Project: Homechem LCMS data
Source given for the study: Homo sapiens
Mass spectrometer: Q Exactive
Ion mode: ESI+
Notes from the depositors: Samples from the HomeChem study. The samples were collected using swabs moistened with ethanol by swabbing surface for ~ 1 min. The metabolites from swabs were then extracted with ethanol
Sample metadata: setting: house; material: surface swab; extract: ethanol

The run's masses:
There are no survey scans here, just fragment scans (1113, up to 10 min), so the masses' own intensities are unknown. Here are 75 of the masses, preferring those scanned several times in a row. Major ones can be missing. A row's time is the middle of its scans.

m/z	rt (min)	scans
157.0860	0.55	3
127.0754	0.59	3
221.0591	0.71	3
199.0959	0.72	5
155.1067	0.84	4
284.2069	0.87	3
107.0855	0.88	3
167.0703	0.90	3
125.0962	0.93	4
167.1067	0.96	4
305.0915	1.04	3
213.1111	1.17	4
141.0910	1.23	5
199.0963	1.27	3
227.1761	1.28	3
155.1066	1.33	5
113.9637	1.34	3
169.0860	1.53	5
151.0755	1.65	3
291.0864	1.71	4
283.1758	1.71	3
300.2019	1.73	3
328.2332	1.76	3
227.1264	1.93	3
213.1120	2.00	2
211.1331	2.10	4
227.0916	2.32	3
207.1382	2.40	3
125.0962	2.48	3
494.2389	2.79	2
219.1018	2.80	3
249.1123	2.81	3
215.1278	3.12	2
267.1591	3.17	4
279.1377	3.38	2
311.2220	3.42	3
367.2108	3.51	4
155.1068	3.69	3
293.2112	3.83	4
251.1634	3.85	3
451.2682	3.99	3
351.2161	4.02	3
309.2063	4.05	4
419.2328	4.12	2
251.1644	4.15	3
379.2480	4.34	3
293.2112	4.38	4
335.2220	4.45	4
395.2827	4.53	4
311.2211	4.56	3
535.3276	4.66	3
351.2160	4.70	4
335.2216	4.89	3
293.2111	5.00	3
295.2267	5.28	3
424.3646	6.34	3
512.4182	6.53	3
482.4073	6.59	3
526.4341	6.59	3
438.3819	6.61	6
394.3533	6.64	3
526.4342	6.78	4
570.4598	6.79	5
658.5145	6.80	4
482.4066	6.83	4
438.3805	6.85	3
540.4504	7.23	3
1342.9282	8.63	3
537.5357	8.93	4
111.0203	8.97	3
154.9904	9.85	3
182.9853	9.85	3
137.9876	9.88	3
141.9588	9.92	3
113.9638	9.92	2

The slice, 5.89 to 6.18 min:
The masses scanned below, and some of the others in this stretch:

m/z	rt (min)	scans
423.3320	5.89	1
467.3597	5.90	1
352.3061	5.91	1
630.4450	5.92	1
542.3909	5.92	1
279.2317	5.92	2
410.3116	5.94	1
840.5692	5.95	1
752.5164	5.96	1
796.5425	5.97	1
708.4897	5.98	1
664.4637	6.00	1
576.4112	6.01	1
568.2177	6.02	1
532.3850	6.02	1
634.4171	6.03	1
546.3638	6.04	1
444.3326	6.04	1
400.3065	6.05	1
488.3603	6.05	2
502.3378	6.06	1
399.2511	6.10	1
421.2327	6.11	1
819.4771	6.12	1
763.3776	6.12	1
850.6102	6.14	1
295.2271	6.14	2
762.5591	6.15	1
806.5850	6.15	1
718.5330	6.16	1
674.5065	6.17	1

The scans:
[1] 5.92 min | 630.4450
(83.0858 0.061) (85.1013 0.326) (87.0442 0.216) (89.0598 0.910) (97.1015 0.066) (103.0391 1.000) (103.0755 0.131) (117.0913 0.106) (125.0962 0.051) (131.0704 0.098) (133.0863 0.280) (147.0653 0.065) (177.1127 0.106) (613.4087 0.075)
[M+NH4]+ of C30H60O12; a weak lead is CCCCCCCCCCOCCOCCOCCOCCOCCOCCOCCOCCOCCOCC(=O)O or something close to it. (p = 0.67).
Annotated peaks:
  83.0858 C6H11+
  85.1013 C6H13+
  87.0442 C4H7O2+
  89.0598 C4H9O2+
  97.1015 C7H13+
  103.0391 C4H7O3+
  103.0755 C5H11O2+
  117.0913 C6H13O2+
  125.0962 C8H13O+
  131.0704 C6H11O3+
  133.0863 C6H13O3+
  147.0653 C6H11O4+
  177.1127 C8H17O4+

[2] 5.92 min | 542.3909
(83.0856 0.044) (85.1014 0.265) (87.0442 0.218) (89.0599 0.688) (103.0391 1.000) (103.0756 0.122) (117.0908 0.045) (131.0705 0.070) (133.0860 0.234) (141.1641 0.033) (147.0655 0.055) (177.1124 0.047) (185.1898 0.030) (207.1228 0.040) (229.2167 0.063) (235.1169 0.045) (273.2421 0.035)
[M+NH4]+ of C26H52O10; a weak lead is CCCCCCCCCCOCCOCCOCCOCCOCCOCCOCCOCC(=O)O or something close to it. (p = 0.60).
Annotated peaks:
  83.0856 C6H11+
  85.1014 C6H13+
  87.0442 C4H7O2+
  89.0599 C4H9O2+
  103.0391 C4H7O3+
  103.0756 C5H11O2+
  117.0908 C6H13O2+
  131.0705 C6H11O3+
  133.0860 C6H13O3+
  147.0655 C6H11O4+
  177.1124 C8H17O4+
  207.1228 C9H19O5+
  229.2167 C14H29O2+
  235.1169 C10H19O6+

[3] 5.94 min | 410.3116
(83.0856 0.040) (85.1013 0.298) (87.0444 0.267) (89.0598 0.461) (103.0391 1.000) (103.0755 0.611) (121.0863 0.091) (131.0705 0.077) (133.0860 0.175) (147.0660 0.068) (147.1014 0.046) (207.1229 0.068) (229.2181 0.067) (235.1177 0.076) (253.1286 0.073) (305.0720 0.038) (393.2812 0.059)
[M+NH4]+ of C20H40O7; a weak lead is 2-[2-[2-[2-(2-decoxyethoxy)ethoxy]ethoxy]ethoxy]acetic acid, CCCCCCCCCCOCCOCCOCCOCCOCC(=O)O or something close to it. (p = 0.63). Likely class: Carboxylic acids and derivatives.
Annotated peaks:
  85.1013 C6H13+
  87.0444 C4H7O2+
  89.0598 C4H9O2+
  103.0391 C4H7O3+
  103.0755 C5H11O2+
  121.0863 C5H13O3+
  131.0705 C6H11O3+
  133.0860 C6H13O3+
  147.0660 C6H11O4+
  147.1014 C7H15O3+
  207.1229 C9H19O5+
  253.1286 C10H21O7+

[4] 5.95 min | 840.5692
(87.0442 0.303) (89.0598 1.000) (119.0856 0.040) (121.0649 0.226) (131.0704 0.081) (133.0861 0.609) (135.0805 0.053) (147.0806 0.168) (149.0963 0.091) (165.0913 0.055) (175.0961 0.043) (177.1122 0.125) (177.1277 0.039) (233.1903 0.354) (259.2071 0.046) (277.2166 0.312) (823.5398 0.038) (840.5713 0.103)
Ion C42H82NO15+, likely [M+NH4]+ of C42H78O15; structure open. (p = 0.73).
Annotated peaks:
  87.0442 C4H7O2+
  89.0598 C4H9O2+
  121.0649 C8H9O+
  131.0704 C6H11O3+
  133.0861 C6H13O3+
  135.0805 C9H11O+
  147.0806 C10H11O+
  149.0963 C10H13O+
  165.0913 C10H13O2+
  175.0961 C8H15O4+
  177.1122 C8H17O4+
  233.1903 C16H25O+
  277.2166 C18H29O2+
  840.5713 C42H82NO15+ precursor

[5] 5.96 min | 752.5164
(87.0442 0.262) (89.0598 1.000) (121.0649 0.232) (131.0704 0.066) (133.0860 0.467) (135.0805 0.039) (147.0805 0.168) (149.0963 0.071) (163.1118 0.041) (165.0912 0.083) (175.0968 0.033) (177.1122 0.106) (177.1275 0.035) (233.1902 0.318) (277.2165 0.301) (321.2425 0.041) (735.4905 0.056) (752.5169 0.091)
Tentatively CC(C)(C)CC(C)(C)c1ccc(OCCOCCOCCOCCOCCOCCOCCOCCOCCOCCOCCOCCO)cc1 (C38H70O13, [M+NH4]+). (p = 0.59).
Annotated peaks:
  87.0442 C4H7O2+
  89.0598 C4H9O2+
  121.0649 C8H9O+
  131.0704 C6H11O3+
  133.0860 C6H13O3+
  147.0805 C10H11O+
  149.0963 C10H13O+
  163.1118 C11H15O+
  165.0912 C10H13O2+
  177.1122 C8H17O4+
  233.1902 C16H25O+
  277.2165 C18H29O2+
  321.2425 C20H33O3+
  735.4905 C38H71O13+ loss of NH3
  752.5169 C38H74NO13+ precursor
Ranked candidates for C38H70O13 [M+NH4]+:
  CC(C)(C)CC(C)(C)c1ccc(OCCOCCOCCOCCOCCOCCOCCOCCOCCOCCOCCOCCO)cc1 0.59
  CCCCCCCCc1ccc(OCCOCCOCCOCCOCCOCCOCCOCCOCCOCCOCCOCCO)cc1 0.08
  something else 0.33

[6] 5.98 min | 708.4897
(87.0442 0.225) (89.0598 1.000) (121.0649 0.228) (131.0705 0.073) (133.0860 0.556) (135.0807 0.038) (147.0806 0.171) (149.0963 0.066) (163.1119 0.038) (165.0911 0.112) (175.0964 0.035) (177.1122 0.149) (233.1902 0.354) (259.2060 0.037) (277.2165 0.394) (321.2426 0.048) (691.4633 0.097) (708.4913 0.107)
Tentatively Octoxynol-11, CC(C)(C)CC(C)(C)c1ccc(OCCOCCOCCOCCOCCOCCOCCOCCOCCOCCOCCO)cc1 (C36H66O12, [M+NH4]+). (p = 0.58).
Annotated peaks:
  87.0442 C4H7O2+
  89.0598 C4H9O2+
  121.0649 C8H9O+
  131.0705 C6H11O3+
  133.0860 C6H13O3+
  147.0806 C10H11O+
  149.0963 C10H13O+
  165.0911 C10H13O2+
  177.1122 C8H17O4+
  233.1902 C16H25O+
  277.2165 C18H29O2+
  321.2426 C20H33O3+
  691.4633 C36H67O12+ loss of NH3
  708.4913 C36H70NO12+ precursor
Ranked candidates for C36H66O12 [M+NH4]+:
  Octoxynol-11, CC(C)(C)CC(C)(C)c1ccc(OCCOCCOCCOCCOCCOCCOCCOCCOCCOCCOCCO)cc1 0.58
  CCCCCCCCc1ccc(OCCOCCOCCOCCOCCOCCOCCOCCOCCOCCOCCO)cc1 0.08
  something else 0.34

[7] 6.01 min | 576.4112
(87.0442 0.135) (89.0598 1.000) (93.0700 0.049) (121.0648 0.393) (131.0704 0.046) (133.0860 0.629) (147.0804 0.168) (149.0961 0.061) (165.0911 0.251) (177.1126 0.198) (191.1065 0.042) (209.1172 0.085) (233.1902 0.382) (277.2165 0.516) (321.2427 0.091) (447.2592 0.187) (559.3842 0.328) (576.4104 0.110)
Tentatively Anapoe-X-114, CC(C)(C)CC(C)(C)c1ccc(OCCOCCOCCOCCOCCOCCOCCOCCO)cc1 (C30H54O9, [M+NH4]+). (p = 0.53).
Annotated peaks:
  87.0442 C4H7O2+
  89.0598 C4H9O2+
  93.0700 C7H9+
  121.0648 C8H9O+
  131.0704 C6H11O3+
  133.0860 C6H13O3+
  147.0804 C10H11O+
  149.0961 C10H13O+
  165.0911 C10H13O2+
  177.1126 C8H17O4+
  191.1065 C12H15O2+
  209.1172 C12H17O3+
  233.1902 C16H25O+
  277.2165 C18H29O2+
  447.2592 C22H39O9+
  559.3842 C30H55O9+ loss of NH3
  576.4104 C30H58NO9+ precursor
Ranked candidates for C30H54O9 [M+NH4]+:
  Anapoe-X-114, CC(C)(C)CC(C)(C)c1ccc(OCCOCCOCCOCCOCCOCCOCCOCCO)cc1 0.53
  CCCCCCCCc1ccc(OCCOCCOCCOCCOCCOCCOCCOCCO)cc1 0.11
  something else 0.36

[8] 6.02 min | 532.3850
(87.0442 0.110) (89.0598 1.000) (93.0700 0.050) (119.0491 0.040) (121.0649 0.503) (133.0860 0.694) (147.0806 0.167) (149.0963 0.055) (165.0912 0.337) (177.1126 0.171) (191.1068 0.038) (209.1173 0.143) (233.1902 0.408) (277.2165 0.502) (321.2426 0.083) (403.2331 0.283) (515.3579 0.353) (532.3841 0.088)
[M+NH4]+ of C28H50O8, probably CC(C)(C)CC(C)(C)c1ccc(OCCOCCOCCOCCOCCOCCOCCO)cc1. (p = 0.74). Likely class: Benzene and substituted derivatives.
Annotated peaks:
  87.0442 C4H7O2+
  93.0700 C7H9+
  121.0649 C8H9O+
  147.0806 C10H11O+
  149.0963 C10H13O+
  165.0912 C10H13O2+
  209.1173 C12H17O3+
  233.1902 C16H25O+ (*CCOc1ccc(C(C)(C)CC(C)(C)C)cc1)
  277.2165 C18H29O2+ (*CCOCCOc1ccc(C(C)(C)CC(C)(C)C)cc1)
  403.2331 C20H35O8+ (*c1ccc(OCCOCCOCCOCCOCCOCCOCCO)cc1)
  515.3579 C28H51O8+ loss of NH3
  532.3841 C28H54NO8+ precursor
Ranked candidates for C28H50O8 [M+NH4]+:
  CC(C)(C)CC(C)(C)c1ccc(OCCOCCOCCOCCOCCOCCOCCO)cc1 0.74
  something else 0.26

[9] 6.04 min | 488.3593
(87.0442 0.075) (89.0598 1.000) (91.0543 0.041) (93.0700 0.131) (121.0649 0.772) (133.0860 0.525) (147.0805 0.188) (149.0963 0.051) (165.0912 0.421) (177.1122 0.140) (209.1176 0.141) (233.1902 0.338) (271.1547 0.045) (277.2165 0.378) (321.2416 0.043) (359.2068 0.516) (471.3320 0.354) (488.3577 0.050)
[M+NH4]+ of C26H46O7, probably CC(C)(C)CC(C)(C)c1ccc(OCCOCCOCCOCCOCCOCCO)cc1. (p = 0.78).
Annotated peaks:
  87.0442 C4H7O2+
  91.0543 C7H7+
  93.0700 C7H9+
  121.0649 C8H9O+
  147.0805 C10H11O+
  149.0963 C10H13O+
  165.0912 C10H13O2+
  209.1176 C12H17O3+
  233.1902 C16H25O+ (*CCOc1ccc(C(C)(C)CC(C)(C)C)cc1)
  271.1547 C14H23O5+
  359.2068 C18H31O7+ (*c1ccc(OCCOCCOCCOCCOCCOCCO)cc1)
  471.3320 C26H47O7+ loss of NH3
  488.3577 C26H50NO7+ precursor
Ranked candidates for C26H46O7 [M+NH4]+:
  CC(C)(C)CC(C)(C)c1ccc(OCCOCCOCCOCCOCCOCCO)cc1 0.78
  something else 0.22

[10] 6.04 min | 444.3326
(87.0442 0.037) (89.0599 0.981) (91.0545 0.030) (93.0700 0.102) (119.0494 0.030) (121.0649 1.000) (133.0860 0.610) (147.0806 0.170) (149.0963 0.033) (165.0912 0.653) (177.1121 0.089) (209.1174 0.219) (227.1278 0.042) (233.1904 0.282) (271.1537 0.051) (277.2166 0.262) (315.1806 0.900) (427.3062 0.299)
[M+NH4]+ of C24H42O6, probably CC(C)(C)CC(C)(C)c1ccc(OCCOCCOCCOCCOCCO)cc1. (p = 0.76). Likely class: Benzene and substituted derivatives.
Annotated peaks:
  93.0700 C7H9+
  121.0649 C8H9O+
  147.0806 C10H11O+
  165.0912 C10H13O2+
  209.1174 C12H17O3+
  227.1278 C12H19O4+
  233.1904 C16H25O+ (*CCOc1ccc(C(C)(C)CC(C)(C)C)cc1)
  271.1537 C14H23O5+
  315.1806 C16H27O6+ (*c1ccc(OCCOCCOCCOCCOCCO)cc1)
  427.3062 C24H43O6+ loss of NH3
Ranked candidates for C24H42O6 [M+NH4]+:
  CC(C)(C)CC(C)(C)c1ccc(OCCOCCOCCOCCOCCO)cc1 0.76
  something else 0.24

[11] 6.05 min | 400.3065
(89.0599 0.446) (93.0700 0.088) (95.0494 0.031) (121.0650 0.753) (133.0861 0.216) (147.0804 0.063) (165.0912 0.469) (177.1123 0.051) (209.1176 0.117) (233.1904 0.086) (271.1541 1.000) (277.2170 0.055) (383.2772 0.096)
[M+NH4]+ of C22H38O5, probably Triton X-45(n=4), CC(C)(C)CC(C)(C)c1ccc(OCCOCCOCCOCCO)cc1. (p = 0.79).
Annotated peaks:
  93.0700 C7H9+
  121.0650 C8H9O+
  147.0804 C10H11O+
  165.0912 C10H13O2+
  209.1176 C12H17O3+
  271.1541 C14H23O5+ (*c1ccc(OCCOCCOCCOCCO)cc1)
Ranked candidates for C22H38O5 [M+NH4]+:
  Triton X-45(n=4), CC(C)(C)CC(C)(C)c1ccc(OCCOCCOCCOCCO)cc1 0.79
  something else 0.21

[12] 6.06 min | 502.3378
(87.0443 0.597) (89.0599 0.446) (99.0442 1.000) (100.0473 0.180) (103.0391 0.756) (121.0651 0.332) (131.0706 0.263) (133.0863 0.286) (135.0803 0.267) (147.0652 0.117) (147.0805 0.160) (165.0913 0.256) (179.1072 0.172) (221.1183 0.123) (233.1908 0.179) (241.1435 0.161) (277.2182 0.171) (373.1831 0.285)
Tentatively CC(C)(C)CC(C)(C)c1ccc(OCCOCCOCCOCCOCCOCC(=O)O)cc1 (C26H44O8, [M+NH4]+). (p = 0.56).
Annotated peaks:
  87.0443 C4H7O2+
  89.0599 C4H9O2+
  99.0442 C5H7O2+
  103.0391 C4H7O3+
  121.0651 C8H9O+
  131.0706 C6H11O3+
  133.0863 C6H13O3+
  135.0803 C9H11O+
  147.0652 C6H11O4+
  147.0805 C10H11O+
  165.0913 C10H13O2+
  179.1072 C11H15O2+
  221.1183 C13H17O3+
  233.1908 C16H25O+
  241.1435 C13H21O4+
Ranked candidates for C26H44O8 [M+NH4]+:
  CC(C)(C)CC(C)(C)c1ccc(OCCOCCOCCOCCOCCOCC(=O)O)cc1 0.56
  CCCCCCCCc1ccc(OCCOCCOCCOCCOCCOCC(=O)O)cc1 0.12
  CCCCCC(C)(C)c1ccc(OCCOCCOCCOCCOCCOCC(=O)O)cc1 0.03
  something else 0.29

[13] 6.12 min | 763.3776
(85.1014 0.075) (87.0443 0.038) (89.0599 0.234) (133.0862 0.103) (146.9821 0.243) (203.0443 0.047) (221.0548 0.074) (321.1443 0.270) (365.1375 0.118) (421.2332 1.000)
Fragments with one fitting formula: 133.0862 C6H13O3+, 89.0599 C4H9O2+, 85.1014 C6H13+. Commonly read as 89.0599 (polyethylene glycol unit), though other structures fit.

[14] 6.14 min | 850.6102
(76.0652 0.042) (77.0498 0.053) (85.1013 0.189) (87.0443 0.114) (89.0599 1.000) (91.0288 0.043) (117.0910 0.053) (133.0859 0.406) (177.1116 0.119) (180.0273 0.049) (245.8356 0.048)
[M+NH4]+ of C41H84O16; a weak lead is CCCCCCCCCCCOCCOCCOCCOCCOCCOCCOCCOCCOCCOCCOCCOCCOCCOCCOCCO or something close to it. This scan alone may not settle the call. (p = 0.51).
Annotated peaks:
  85.1013 C6H13+
  87.0443 C4H7O2+
  89.0599 C4H9O2+
  117.0910 C6H13O2+
  133.0859 C6H13O3+
  177.1116 C8H17O4+
Ranked candidates for C41H84O16 [M+NH4]+:
  CCCCCCCCCCCOCCOCCOCCOCCOCCOCCOCCOCCOCCOCCOCCOCCOCCOCCOCCO 0.33
  something else 0.67

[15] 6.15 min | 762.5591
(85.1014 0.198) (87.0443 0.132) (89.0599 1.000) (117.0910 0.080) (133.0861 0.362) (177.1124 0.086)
Ion formula probably C37H80NO14+. (p = 0.60).
Annotated peaks:
  85.1014 C6H13+
  87.0443 C4H7O2+
  89.0599 C4H9O2+
  117.0910 C6H13O2+
  133.0861 C6H13O3+
  177.1124 C8H17O4+
Ranked candidates for C37H76O14 [M+NH4]+:
  CCCCCCCCCCOCC(C)OCCOCCOCCOCCOCCOCCOCCOCCOCCOCCOCCOCCO (in silico) 0.12
  CCCCCCCCCCCOCCOCCOCCOCCOCCOCCOCCOCCOCCOCCOCCOCCOCCO 0.03
  something else 0.85

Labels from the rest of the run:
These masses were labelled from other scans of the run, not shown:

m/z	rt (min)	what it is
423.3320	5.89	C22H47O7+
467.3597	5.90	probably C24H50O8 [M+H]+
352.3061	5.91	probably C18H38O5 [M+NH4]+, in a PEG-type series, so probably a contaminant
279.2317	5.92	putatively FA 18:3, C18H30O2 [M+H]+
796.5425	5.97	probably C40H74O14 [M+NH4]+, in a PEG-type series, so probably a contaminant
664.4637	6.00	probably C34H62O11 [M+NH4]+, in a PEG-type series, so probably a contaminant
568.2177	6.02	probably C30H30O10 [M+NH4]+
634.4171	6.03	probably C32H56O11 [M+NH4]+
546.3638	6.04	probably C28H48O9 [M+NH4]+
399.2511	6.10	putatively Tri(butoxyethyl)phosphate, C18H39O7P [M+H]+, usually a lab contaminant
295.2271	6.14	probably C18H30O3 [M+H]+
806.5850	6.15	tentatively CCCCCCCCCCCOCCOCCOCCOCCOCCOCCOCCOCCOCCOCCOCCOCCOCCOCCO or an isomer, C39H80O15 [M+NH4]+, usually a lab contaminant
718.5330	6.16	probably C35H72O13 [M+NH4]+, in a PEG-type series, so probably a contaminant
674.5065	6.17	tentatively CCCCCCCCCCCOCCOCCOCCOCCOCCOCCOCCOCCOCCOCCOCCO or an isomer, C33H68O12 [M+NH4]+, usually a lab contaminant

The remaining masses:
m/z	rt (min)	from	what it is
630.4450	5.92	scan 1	tentatively CCCCCCCCCCOCCOCCOCCOCCOCCOCCOCCOCCOCCOCC(=O)O or an isomer, C30H60O12 [M+NH4]+, usually a lab contaminant
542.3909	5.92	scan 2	tentatively CCCCCCCCCCOCCOCCOCCOCCOCCOCCOCCOCC(=O)O or an isomer, C26H52O10 [M+NH4]+, usually a lab contaminant
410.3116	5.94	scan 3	tentatively 2-[2-[2-[2-(2-decoxyethoxy)ethoxy]ethoxy]ethoxy]acetic acid or an isomer, C20H40O7 [M+NH4]+, usually a lab contaminant
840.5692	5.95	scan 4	probably C42H78O15 [M+NH4]+, in a PEG-type series, so probably a contaminant
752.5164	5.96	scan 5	tentatively CC(C)(C)CC(C)(C)c1ccc(OCCOCCOCCOCCOCCOCCOCCOCCOCCOCCOCCOCCO)cc1, C38H70O13 [M+NH4]+, usually a lab contaminant
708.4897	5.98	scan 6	tentatively Octoxynol-11, C36H66O12 [M+NH4]+, usually a lab contaminant
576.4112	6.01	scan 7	tentatively Anapoe-X-114, C30H54O9 [M+NH4]+, usually a lab contaminant
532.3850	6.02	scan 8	likely CC(C)(C)CC(C)(C)c1ccc(OCCOCCOCCOCCOCCOCCOCCO)cc1, C28H50O8 [M+NH4]+, usually a lab contaminant
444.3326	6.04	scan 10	likely CC(C)(C)CC(C)(C)c1ccc(OCCOCCOCCOCCOCCO)cc1, C24H42O6 [M+NH4]+, usually a lab contaminant
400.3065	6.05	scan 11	likely Triton X-45(n=4), C22H38O5 [M+NH4]+, usually a lab contaminant
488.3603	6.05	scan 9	likely CC(C)(C)CC(C)(C)c1ccc(OCCOCCOCCOCCOCCOCCO)cc1, C26H46O7 [M+NH4]+, usually a lab contaminant
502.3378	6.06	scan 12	tentatively CC(C)(C)CC(C)(C)c1ccc(OCCOCCOCCOCCOCCOCC(=O)O)cc1, C26H44O8 [M+NH4]+, usually a lab contaminant
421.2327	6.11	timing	probably [M+Na]+ of the molecule that gives 399.2511 (putatively Tri(butoxyethyl)phosphate), usually a lab contaminant
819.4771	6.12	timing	probably [2M+Na]+ of the molecule that gives 399.2511 (putatively Tri(butoxyethyl)phosphate), usually a lab contaminant
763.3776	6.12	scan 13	unknown
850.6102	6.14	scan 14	tentatively CCCCCCCCCCCOCCOCCOCCOCCOCCOCCOCCOCCOCCOCCOCCOCCOCCOCCOCCO or an isomer, C41H84O16 [M+NH4]+, usually a lab contaminant
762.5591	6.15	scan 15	tentatively C37H80NO14+, in a PEG-type series, so probably a contaminant

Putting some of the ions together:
- At 6.10 min, 3 masses probably come from one molecule, putatively Tri(butoxyethyl)phosphate (C18H39O7P), usually a lab contaminant: 399.2511 [M+H]+, 421.2327 [M+Na]+ and 819.4771 [2M+Na]+.